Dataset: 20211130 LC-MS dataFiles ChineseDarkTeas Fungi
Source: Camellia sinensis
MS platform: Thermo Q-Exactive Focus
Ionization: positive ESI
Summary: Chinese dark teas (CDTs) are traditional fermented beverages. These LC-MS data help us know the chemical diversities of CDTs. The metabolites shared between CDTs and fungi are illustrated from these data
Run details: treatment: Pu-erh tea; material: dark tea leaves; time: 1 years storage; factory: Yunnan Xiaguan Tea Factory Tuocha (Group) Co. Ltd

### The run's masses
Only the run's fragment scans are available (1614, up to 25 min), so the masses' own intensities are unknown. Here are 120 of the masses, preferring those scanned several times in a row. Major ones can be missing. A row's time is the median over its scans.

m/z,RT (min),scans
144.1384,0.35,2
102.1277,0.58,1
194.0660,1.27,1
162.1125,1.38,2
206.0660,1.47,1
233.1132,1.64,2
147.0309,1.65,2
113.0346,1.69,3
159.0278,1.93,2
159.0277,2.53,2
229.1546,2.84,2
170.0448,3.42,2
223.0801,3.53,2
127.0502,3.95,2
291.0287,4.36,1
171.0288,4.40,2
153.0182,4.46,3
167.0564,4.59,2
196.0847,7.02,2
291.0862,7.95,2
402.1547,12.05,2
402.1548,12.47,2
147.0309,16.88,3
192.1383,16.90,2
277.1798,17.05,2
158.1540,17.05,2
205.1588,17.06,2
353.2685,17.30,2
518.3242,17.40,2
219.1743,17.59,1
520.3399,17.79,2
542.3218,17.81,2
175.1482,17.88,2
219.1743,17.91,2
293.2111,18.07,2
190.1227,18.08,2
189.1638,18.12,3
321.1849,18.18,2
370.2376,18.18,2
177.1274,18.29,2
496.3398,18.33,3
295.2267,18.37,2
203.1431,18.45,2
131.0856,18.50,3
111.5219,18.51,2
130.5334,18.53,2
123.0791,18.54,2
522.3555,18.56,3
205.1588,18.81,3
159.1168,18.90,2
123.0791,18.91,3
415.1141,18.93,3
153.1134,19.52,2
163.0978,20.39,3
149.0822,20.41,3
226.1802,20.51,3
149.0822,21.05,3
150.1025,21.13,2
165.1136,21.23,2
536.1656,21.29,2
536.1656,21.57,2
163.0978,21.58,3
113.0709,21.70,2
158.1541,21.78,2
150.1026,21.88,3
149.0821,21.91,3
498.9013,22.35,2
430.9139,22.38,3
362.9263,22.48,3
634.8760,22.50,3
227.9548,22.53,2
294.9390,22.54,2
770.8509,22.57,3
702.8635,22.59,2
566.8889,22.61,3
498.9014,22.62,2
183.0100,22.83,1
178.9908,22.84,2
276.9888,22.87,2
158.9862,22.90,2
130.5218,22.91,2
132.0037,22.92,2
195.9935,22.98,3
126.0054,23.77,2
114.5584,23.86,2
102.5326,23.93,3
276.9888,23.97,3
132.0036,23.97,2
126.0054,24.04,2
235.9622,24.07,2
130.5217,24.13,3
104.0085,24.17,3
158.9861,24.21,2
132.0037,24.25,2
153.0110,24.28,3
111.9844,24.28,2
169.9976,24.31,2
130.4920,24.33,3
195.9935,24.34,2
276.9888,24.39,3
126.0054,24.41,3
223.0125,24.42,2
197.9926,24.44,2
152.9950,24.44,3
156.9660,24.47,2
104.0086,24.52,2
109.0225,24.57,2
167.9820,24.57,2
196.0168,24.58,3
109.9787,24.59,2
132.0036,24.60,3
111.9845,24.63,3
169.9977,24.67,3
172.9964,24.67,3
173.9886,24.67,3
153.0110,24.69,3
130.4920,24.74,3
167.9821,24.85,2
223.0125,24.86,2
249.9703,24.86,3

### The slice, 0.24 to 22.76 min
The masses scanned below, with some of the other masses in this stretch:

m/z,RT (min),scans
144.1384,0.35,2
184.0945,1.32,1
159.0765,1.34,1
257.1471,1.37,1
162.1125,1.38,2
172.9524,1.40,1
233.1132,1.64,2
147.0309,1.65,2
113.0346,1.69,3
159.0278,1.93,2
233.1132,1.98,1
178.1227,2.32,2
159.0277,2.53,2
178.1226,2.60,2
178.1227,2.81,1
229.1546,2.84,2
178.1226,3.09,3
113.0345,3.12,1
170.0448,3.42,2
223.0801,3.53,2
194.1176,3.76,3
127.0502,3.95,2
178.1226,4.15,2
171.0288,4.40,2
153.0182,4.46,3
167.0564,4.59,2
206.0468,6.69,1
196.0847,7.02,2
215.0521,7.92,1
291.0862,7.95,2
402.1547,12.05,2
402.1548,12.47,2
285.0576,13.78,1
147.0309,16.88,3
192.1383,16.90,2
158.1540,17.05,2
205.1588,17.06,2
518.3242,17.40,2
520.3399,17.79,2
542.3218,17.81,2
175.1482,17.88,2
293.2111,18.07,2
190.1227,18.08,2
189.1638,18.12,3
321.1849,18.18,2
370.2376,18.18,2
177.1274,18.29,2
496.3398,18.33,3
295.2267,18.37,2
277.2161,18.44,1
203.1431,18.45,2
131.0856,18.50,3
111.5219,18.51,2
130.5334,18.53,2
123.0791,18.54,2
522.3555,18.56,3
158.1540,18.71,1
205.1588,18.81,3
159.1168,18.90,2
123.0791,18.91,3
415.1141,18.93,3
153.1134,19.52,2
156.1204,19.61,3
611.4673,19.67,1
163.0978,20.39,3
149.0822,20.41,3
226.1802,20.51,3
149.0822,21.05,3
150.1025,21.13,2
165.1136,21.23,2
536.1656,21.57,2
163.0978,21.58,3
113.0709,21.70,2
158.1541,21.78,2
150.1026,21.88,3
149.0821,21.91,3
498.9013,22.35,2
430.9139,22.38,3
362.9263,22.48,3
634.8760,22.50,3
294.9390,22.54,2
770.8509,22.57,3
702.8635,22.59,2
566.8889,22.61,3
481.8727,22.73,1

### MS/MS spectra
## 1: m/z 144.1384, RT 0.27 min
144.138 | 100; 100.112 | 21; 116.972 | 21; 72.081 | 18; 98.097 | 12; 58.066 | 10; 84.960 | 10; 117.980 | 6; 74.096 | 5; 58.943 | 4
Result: Ion formula C8H18NO+; adduct and structure open. (p = 0.91).
Peaks: 144.138 = precursor; 100.112 = C6H14N+ (C2H4O lost); 98.097 = C6H12N+ (C2H6O lost); 74.096 = C4H12N+ (C4H6O lost); 72.081 = C4H10N+ (C4H8O lost); 58.066 = C3H8N+ (C5H10O lost)

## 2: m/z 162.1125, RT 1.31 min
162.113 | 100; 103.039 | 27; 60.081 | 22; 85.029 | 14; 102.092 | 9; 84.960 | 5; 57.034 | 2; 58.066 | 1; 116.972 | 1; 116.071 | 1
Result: Ion formula C7H16NO3+; adduct and structure open. (p = 1.00).
Peaks: 162.113 = precursor; 103.039 = C4H7O3+ (C3H9N lost); 102.092 = C5H12NO+ (C2H4O2 lost); 85.029 = C4H5O2+; 60.081 = C3H10N+; 57.034 = C3H5O+

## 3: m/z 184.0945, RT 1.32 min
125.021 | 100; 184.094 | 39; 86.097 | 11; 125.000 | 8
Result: Tentatively Carnitine, C[N+](C)(C)CC(O)CC(=O)O (C7H15NO3, [M+Na]+). (p = 0.64).
Possible structures for C7H16NO3 [M+Na]+ (probability): Carnitine, C[N+](C)(C)CC(O)CC(=O)O, p=0.64; other, p=0.36
Peaks: 184.094 = precursor; 125.021 = C4H6NaO3+ (C3H9N lost); 86.097 = C5H12N+ (C2H3NaO3 lost)

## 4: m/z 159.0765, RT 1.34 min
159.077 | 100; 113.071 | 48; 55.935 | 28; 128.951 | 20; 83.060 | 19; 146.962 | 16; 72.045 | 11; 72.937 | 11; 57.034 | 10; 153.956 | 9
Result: Tentatively 5-hydroxyectoine, CC1=NC(C(=O)O)C(O)CN1 (C6H10N2O3, [M+H]+).

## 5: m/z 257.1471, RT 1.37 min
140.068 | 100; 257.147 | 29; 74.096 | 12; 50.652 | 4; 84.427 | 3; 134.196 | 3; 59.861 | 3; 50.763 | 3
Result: Ion formula C10H22N2NaO4+; adduct and structure open. (p = 0.98).
Peaks: 257.147 = precursor; 140.068 = C5H11NNaO2+; 74.096 = C4H12N+

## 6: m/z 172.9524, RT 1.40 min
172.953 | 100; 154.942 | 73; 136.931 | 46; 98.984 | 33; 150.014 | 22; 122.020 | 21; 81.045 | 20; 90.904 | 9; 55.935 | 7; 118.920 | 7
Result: Likely inorganic or metal-containing ion. (p = 0.80)

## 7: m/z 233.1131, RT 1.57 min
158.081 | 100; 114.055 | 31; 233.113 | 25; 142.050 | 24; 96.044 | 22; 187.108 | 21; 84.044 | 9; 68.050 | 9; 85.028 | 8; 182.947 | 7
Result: Likely formula C9H16N2O5 ([M+H]+, ion C9H17N2O5+). (p = 0.99).
Peaks: 233.113 = precursor; 187.108 = C8H15N2O3+ (CH2O2 lost); 158.081 = C7H12NO3+ (C2H5NO2 lost); 142.050 = C6H8NO3+ (C3H9NO2 lost); 114.055 = C5H8NO2+; 96.044 = C5H6NO+; 85.028 = C4H5O2+; 84.044 = C4H6NO+; 68.050 = C4H6N+

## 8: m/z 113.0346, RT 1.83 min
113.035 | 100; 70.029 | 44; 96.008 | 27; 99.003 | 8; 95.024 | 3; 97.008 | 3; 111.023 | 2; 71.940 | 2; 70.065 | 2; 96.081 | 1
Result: Likely formula C4H4N2O2 ([M+H]+, ion C4H5N2O2+). (p = 0.97).
Possible structures for C4H4N2O2 [M+H]+ (probability): Uracil, O=c1cc[nH]c(=O)[nH]1, p=0.42; other, p=0.58
Peaks: 113.035 = precursor; 96.008 = C4H2NO2+ (NH3 lost); 95.024 = C4H3N2O+ (H2O lost); 70.029 = C3H4NO+ (HNCO lost)

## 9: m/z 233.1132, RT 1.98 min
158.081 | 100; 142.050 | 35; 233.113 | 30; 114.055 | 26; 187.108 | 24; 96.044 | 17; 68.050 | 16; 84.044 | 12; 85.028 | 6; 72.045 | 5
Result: Likely formula C9H16N2O5 ([M+H]+, ion C9H17N2O5+). (p = 1.00).
Peaks: 233.113 = precursor; 187.108 = C8H15N2O3+ (CH2O2 lost); 158.081 = C7H12NO3+ (C2H5NO2 lost); 142.050 = C6H8NO3+ (C3H9NO2 lost); 114.055 = C5H8NO2+; 96.044 = C5H6NO+; 85.028 = C4H5O2+; 84.044 = C4H6NO+; 72.045 = C3H6NO+; 68.050 = C4H6N+

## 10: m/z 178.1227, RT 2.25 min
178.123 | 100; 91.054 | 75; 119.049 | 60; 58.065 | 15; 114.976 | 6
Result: Likely formula C11H15NO ([M+H]+, ion C11H16NO+). (p = 0.94).
Possible structures for C11H16NO [M]+ (probability): trimethyl(phenacyl)azanium, C[N+](C)(C)CC(=O)c1ccccc1, p=0.11; other, p=0.89
Peaks: 178.123 = precursor; 119.049 = C8H7O+ (C3H9N lost); 91.054 = C7H7+ (C4H9NO lost); 58.065 = C3H8N+

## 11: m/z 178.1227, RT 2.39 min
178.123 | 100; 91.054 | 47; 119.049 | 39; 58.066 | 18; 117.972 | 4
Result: Likely formula C11H15NO ([M+H]+, ion C11H16NO+). (p = 0.95).
Peaks: 178.123 = precursor; 119.049 = C8H7O+ (C3H9N lost); 91.054 = C7H7+ (C4H9NO lost); 58.066 = C3H8N+

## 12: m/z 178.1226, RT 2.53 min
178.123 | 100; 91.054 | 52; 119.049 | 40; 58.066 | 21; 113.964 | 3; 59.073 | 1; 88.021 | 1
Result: Ion formula C11H16NO+; adduct and structure open. (p = 1.00).
Possible structures for C11H16NO [M]+ (probability): (3-formylphenyl)methyl-trimethylazanium, C[N+](C)(C)Cc1cccc(C=O)c1, p=0.34; (2-formylphenyl)methyl-trimethylazanium, C[N+](C)(C)Cc1ccccc1C=O, p=0.27; trimethyl(phenacyl)azanium, C[N+](C)(C)CC(=O)c1ccccc1, p=0.16; (4-formylphenyl)methyl-trimethylazanium, C[N+](C)(C)Cc1ccc(C=O)cc1, p=0.04; other, p=0.19
Peaks: 178.123 = precursor; 119.049 = C8H7O+ (C3H9N lost); 91.054 = C7H7+ (C4H9NO lost); 58.066 = C3H8N+

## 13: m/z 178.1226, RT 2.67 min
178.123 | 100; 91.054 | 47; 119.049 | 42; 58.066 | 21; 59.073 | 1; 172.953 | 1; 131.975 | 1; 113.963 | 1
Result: Ion formula C11H16NO+; adduct and structure open. (p = 1.00).
Possible structures for C11H16NO [M]+ (probability): (3-formylphenyl)methyl-trimethylazanium, C[N+](C)(C)Cc1cccc(C=O)c1, p=0.34; (2-formylphenyl)methyl-trimethylazanium, C[N+](C)(C)Cc1ccccc1C=O, p=0.27; trimethyl(phenacyl)azanium, C[N+](C)(C)CC(=O)c1ccccc1, p=0.16; (4-formylphenyl)methyl-trimethylazanium, C[N+](C)(C)Cc1ccc(C=O)cc1, p=0.04; other, p=0.19
Peaks: 178.123 = precursor; 119.049 = C8H7O+ (C3H9N lost); 91.054 = C7H7+ (C4H9NO lost); 58.066 = C3H8N+

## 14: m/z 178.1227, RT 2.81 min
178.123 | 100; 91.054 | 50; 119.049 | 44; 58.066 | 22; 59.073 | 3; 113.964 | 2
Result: Ion formula C11H16NO+; adduct and structure open. (p = 1.00).
Possible structures for C11H16NO [M]+ (probability): (3-formylphenyl)methyl-trimethylazanium, C[N+](C)(C)Cc1cccc(C=O)c1, p=0.34; (2-formylphenyl)methyl-trimethylazanium, C[N+](C)(C)Cc1ccccc1C=O, p=0.27; trimethyl(phenacyl)azanium, C[N+](C)(C)CC(=O)c1ccccc1, p=0.16; (4-formylphenyl)methyl-trimethylazanium, C[N+](C)(C)Cc1ccc(C=O)cc1, p=0.04; other, p=0.19
Peaks: 178.123 = precursor; 119.049 = C8H7O+ (C3H9N lost); 91.054 = C7H7+ (C4H9NO lost); 58.066 = C3H8N+

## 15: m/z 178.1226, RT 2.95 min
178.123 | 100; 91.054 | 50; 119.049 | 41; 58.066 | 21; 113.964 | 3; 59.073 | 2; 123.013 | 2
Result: Ion formula C11H16NO+; adduct and structure open. (p = 1.00).
Possible structures for C11H16NO [M]+ (probability): (3-formylphenyl)methyl-trimethylazanium, C[N+](C)(C)Cc1cccc(C=O)c1, p=0.34; (2-formylphenyl)methyl-trimethylazanium, C[N+](C)(C)Cc1ccccc1C=O, p=0.27; trimethyl(phenacyl)azanium, C[N+](C)(C)CC(=O)c1ccccc1, p=0.16; (4-formylphenyl)methyl-trimethylazanium, C[N+](C)(C)Cc1ccc(C=O)cc1, p=0.04; other, p=0.19
Peaks: 178.123 = precursor; 119.049 = C8H7O+ (C3H9N lost); 91.054 = C7H7+ (C4H9NO lost); 58.066 = C3H8N+

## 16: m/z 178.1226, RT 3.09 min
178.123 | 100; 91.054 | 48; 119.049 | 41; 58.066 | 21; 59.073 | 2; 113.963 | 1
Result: Ion formula C11H16NO+; adduct and structure open. (p = 1.00).
Possible structures for C11H16NO [M]+ (probability): (3-formylphenyl)methyl-trimethylazanium, C[N+](C)(C)Cc1cccc(C=O)c1, p=0.34; (2-formylphenyl)methyl-trimethylazanium, C[N+](C)(C)Cc1ccccc1C=O, p=0.27; trimethyl(phenacyl)azanium, C[N+](C)(C)CC(=O)c1ccccc1, p=0.16; (4-formylphenyl)methyl-trimethylazanium, C[N+](C)(C)Cc1ccc(C=O)cc1, p=0.04; other, p=0.19
Peaks: 178.123 = precursor; 119.049 = C8H7O+ (C3H9N lost); 91.054 = C7H7+ (C4H9NO lost); 58.066 = C3H8N+

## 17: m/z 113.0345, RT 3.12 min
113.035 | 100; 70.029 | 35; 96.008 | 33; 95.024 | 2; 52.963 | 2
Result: [M+H]+ of C4H4N2O2; probably Uracil, O=c1cc[nH]c(=O)[nH]1 or a near isomer. (p = 0.80).
Possible structures for C4H4N2O2 [M+H]+ (probability): Uracil, O=c1cc[nH]c(=O)[nH]1, p=0.40; other, p=0.60
Peaks: 113.035 = precursor; 96.008 = C4H2NO2+ (NH3 lost); 95.024 = C4H3N2O+ (H2O lost); 70.029 = C3H4NO+ (HNCO lost)

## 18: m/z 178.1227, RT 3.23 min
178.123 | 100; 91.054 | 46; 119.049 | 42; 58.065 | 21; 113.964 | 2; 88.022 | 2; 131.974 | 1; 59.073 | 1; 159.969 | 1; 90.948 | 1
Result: Ion formula C11H16NO+; adduct and structure open. (p = 1.00).
Possible structures for C11H16NO [M]+ (probability): (3-formylphenyl)methyl-trimethylazanium, C[N+](C)(C)Cc1cccc(C=O)c1, p=0.34; (2-formylphenyl)methyl-trimethylazanium, C[N+](C)(C)Cc1ccccc1C=O, p=0.27; trimethyl(phenacyl)azanium, C[N+](C)(C)CC(=O)c1ccccc1, p=0.16; (4-formylphenyl)methyl-trimethylazanium, C[N+](C)(C)Cc1ccc(C=O)cc1, p=0.04; other, p=0.19
Peaks: 178.123 = precursor; 119.049 = C8H7O+ (C3H9N lost); 91.054 = C7H7+ (C4H9NO lost); 58.065 = C3H8N+

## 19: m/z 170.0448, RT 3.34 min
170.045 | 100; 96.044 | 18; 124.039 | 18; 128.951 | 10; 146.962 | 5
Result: Likely formula C7H7NO4 ([M+H]+, ion C7H8NO4+). (p = 0.90).
Peaks: 170.045 = precursor; 124.039 = C6H6NO2+ (CH2O2 lost); 96.044 = C5H6NO+ (C2H2O3 lost)

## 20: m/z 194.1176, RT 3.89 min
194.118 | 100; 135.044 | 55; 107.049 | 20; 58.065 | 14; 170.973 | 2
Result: Likely formula C11H16NO2 ([M]+, ion C11H16NO2+). (p = 0.88).
Possible structures for C11H16NO2 [M]+ (probability): (4-carboxyphenyl)methyl-trimethylazanium, C[N+](C)(C)Cc1ccc(C(=O)O)cc1, p=0.52; (3-carboxyphenyl)methyl-trimethylazanium, C[N+](C)(C)Cc1cccc(C(=O)O)c1, p=0.06; other, p=0.42
Peaks: 194.118 = precursor; 135.044 = C8H7O2+ (C3H9N lost); 107.049 = C7H7O+ (C4H9NO lost); 58.065 = C3H8N+

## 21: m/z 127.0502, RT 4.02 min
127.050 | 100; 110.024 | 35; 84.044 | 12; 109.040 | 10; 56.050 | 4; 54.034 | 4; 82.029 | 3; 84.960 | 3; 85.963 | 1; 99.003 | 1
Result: Neutral formula C5H6N2O2 ([M+H]+); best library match Thymine, SMILES Cc1c[nH]c(=O)[nH]c1=O. No standard was run, so an isomer is possible.
Peaks: 127.050 = precursor; 110.024 = C5H4NO2+ (NH3 lost); 109.040 = C5H5N2O+ (H2O lost); 84.044 = C4H6NO+ (HNCO lost); 82.029 = C4H4NO+ (CH3NO lost); 56.050 = C3H6N+ (C2HNO2 lost); 54.034 = C3H4N+ (C2H3NO2 lost)

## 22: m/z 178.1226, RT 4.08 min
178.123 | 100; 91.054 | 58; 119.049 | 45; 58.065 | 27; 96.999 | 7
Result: Likely formula C11H15NO ([M+H]+, ion C11H16NO+). (p = 0.94).
Peaks: 178.123 = precursor; 119.049 = C8H7O+ (C3H9N lost); 91.054 = C7H7+ (C4H9NO lost); 58.065 = C3H8N+

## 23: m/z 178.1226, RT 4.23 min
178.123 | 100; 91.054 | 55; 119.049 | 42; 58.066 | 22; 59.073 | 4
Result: Ion formula C11H16NO+; adduct and structure open. (p = 1.00).
Possible structures for C11H16NO [M]+ (probability): (3-formylphenyl)methyl-trimethylazanium, C[N+](C)(C)Cc1cccc(C=O)c1, p=0.34; (2-formylphenyl)methyl-trimethylazanium, C[N+](C)(C)Cc1ccccc1C=O, p=0.27; trimethyl(phenacyl)azanium, C[N+](C)(C)CC(=O)c1ccccc1, p=0.16; (4-formylphenyl)methyl-trimethylazanium, C[N+](C)(C)Cc1ccc(C=O)cc1, p=0.04; other, p=0.19
Peaks: 178.123 = precursor; 119.049 = C8H7O+ (C3H9N lost); 91.054 = C7H7+ (C4H9NO lost); 58.066 = C3H8N+

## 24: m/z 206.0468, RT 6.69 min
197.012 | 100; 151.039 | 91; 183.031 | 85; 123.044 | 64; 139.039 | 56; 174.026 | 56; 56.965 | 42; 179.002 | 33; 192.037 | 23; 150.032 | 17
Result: Probably not a sample metabolite as such: calcium adduct ion, CaC7H13NO2Na+. (p = 0.56)

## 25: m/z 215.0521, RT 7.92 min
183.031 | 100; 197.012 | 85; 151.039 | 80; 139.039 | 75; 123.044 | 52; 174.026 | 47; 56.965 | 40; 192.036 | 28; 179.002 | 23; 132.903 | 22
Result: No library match. No confident formula.

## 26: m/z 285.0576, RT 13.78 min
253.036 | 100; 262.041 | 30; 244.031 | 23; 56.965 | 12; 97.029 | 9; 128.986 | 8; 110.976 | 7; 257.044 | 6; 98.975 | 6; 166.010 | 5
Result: Likely metal adduct ion. (p = 0.61)

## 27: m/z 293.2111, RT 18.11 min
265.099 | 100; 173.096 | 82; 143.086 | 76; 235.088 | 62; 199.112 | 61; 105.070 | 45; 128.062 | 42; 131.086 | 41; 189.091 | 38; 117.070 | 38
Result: Probably not a sample metabolite as such: calcium adduct ion, CaC12H33N2O3+. (p = 0.52)

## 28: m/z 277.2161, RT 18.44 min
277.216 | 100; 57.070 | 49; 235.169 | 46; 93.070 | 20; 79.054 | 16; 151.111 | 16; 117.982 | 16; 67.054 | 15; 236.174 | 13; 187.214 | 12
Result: Likely formula C18H28O2 ([M+H]+, ion C18H29O2+). (p = 0.83).
Peaks: 277.216 = precursor; 235.169 = C15H23O2+ (C3H6 lost); 151.111 = C10H15O+; 93.070 = C7H9+; 79.054 = C6H7+; 67.054 = C5H7+; 57.070 = C4H9+

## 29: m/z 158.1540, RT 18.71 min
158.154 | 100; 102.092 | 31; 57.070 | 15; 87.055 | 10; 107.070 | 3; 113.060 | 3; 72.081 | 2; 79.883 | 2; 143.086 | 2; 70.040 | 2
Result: Likely formula C9H19NO ([M+H]+, ion C9H20NO+). (p = 0.75).
Peaks: 158.154 = precursor; 102.092 = C5H12NO+ (C4H8 lost); 72.081 = C4H10N+ (C5H10O lost); 57.070 = C4H9+

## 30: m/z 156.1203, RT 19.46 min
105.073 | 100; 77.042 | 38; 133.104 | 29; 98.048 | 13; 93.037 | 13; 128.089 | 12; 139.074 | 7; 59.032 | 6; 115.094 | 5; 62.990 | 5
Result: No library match. No confident formula. Neutral losses: C2H4 to 128.089.

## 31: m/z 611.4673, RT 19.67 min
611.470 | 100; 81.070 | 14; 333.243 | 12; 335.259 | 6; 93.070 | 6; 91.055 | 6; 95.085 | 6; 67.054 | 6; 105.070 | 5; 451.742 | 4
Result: Likely formula C39H62O5 ([M+H]+, ion C39H63O5+). (p = 0.89).
Peaks: 611.470 = precursor; 335.259 = C21H35O3+; 333.243 = C21H33O3+; 105.070 = C8H9+; 95.085 = C7H11+; 93.070 = C7H9+; 91.055 = C7H7+; 81.070 = C6H9+; 67.054 = C5H7+

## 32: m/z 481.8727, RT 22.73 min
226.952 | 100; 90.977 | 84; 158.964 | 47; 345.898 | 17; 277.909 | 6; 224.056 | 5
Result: Likely inorganic or metal-containing ion. (p = 0.80)

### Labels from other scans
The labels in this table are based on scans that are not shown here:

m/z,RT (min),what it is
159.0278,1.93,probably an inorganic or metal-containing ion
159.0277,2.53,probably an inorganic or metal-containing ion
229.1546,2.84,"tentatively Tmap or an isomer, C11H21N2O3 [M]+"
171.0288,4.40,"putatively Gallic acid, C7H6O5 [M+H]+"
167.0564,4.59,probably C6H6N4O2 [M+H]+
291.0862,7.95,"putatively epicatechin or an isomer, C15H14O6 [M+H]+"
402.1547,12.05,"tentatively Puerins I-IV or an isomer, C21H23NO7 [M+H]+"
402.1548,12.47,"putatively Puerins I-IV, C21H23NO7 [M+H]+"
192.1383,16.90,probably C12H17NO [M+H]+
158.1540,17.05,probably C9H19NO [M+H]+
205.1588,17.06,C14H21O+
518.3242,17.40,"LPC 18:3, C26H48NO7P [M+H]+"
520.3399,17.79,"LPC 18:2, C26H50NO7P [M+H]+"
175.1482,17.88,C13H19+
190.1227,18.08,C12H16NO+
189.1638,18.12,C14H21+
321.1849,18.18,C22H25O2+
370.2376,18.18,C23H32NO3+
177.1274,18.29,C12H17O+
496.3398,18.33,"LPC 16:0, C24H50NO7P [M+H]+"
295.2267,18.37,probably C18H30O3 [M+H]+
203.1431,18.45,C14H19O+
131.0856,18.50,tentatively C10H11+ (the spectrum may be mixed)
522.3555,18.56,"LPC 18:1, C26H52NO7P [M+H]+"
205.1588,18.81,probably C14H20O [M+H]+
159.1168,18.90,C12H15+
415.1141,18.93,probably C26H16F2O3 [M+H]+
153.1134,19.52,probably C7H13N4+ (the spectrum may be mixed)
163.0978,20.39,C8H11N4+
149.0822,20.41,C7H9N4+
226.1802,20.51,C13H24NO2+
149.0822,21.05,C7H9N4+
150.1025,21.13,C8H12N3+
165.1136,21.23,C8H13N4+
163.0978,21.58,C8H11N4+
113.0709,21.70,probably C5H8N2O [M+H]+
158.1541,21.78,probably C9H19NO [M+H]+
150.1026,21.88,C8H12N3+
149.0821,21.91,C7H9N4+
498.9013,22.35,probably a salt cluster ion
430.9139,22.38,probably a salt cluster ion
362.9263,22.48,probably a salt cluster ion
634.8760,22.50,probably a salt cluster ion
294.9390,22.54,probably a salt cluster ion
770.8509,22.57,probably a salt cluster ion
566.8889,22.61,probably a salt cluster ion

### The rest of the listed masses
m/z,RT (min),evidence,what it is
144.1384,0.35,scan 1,C8H18NO+
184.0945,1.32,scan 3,"tentatively Carnitine, C7H15NO3 [M+Na]+"
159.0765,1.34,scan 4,"tentatively 5-hydroxyectoine, C6H10N2O3 [M+H]+"
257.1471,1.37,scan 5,C10H22N2NaO4+
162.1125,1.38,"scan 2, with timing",probably [M+H]+ of the molecule that gives 184.0945 (tentatively Carnitine)
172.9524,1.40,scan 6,probably an inorganic or metal-containing ion
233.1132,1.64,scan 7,probably C9H16N2O5 [M+H]+
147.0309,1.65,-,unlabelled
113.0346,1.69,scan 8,probably C4H4N2O2 [M+H]+
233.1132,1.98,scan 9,probably C9H16N2O5 [M+H]+
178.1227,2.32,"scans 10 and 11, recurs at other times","probably C11H15NO [M+H]+ (perhaps background, or a peak's tail)"
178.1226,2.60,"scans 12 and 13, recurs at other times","C11H16NO+ (perhaps background, or a peak's tail)"
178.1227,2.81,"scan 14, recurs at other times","C11H16NO+ (perhaps background, or a peak's tail)"
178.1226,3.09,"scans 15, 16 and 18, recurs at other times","C11H16NO+ (perhaps background, or a peak's tail)"
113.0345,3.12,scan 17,"likely Uracil or an isomer, C4H4N2O2 [M+H]+"
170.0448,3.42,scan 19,probably C7H7NO4 [M+H]+
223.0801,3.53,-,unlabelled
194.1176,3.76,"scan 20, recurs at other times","probably C11H16NO2 [M]+ (perhaps background, or a peak's tail)"
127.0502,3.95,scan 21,"putatively Thymine, C5H6N2O2 [M+H]+"
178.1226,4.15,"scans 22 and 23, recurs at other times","probably C11H15NO [M+H]+ (perhaps background, or a peak's tail)"
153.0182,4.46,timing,probably [M+H-H2O]+ of the molecule that gives 171.0288 (putatively Gallic acid)
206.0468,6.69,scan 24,probably a calcium adduct ion
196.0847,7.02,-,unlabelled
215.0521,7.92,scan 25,unlabelled
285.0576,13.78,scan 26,probably a metal adduct ion
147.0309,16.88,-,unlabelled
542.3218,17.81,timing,probably [M+Na]+ of the molecule that gives 520.3399 (LPC 18:2)
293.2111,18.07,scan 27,probably a calcium adduct ion
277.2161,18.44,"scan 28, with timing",probably [M+H-H2O]+ of the molecule that gives 295.2267 (C18H30O3)
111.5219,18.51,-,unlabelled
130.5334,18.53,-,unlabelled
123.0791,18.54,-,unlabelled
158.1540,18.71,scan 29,probably C9H19NO [M+H]+
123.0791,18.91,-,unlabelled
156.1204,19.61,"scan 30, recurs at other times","unlabelled (perhaps background, or a peak's tail)"
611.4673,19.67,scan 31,probably C39H62O5 [M+H]+
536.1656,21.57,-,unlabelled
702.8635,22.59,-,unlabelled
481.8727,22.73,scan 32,probably an inorganic or metal-containing ion

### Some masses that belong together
- At 1.32 min, 2 masses probably come from one molecule, tentatively Carnitine (C7H15NO3): 184.0945 [M+Na]+ and 162.1125 [M+H]+.
- At 4.40 min, 2 masses probably come from one molecule, putatively Gallic acid (C7H6O5): 171.0288 [M+H]+ and 153.0182 [M+H-H2O]+.
- At 17.79 min, 2 masses probably come from one molecule, LPC 18:2 (C26H50NO7P): 520.3399 [M+H]+ and 542.3218 [M+Na]+.
- At 18.37 min, 2 masses probably come from one molecule, C18H30O3: 295.2267 [M+H]+ and 277.2161 [M+H-H2O]+.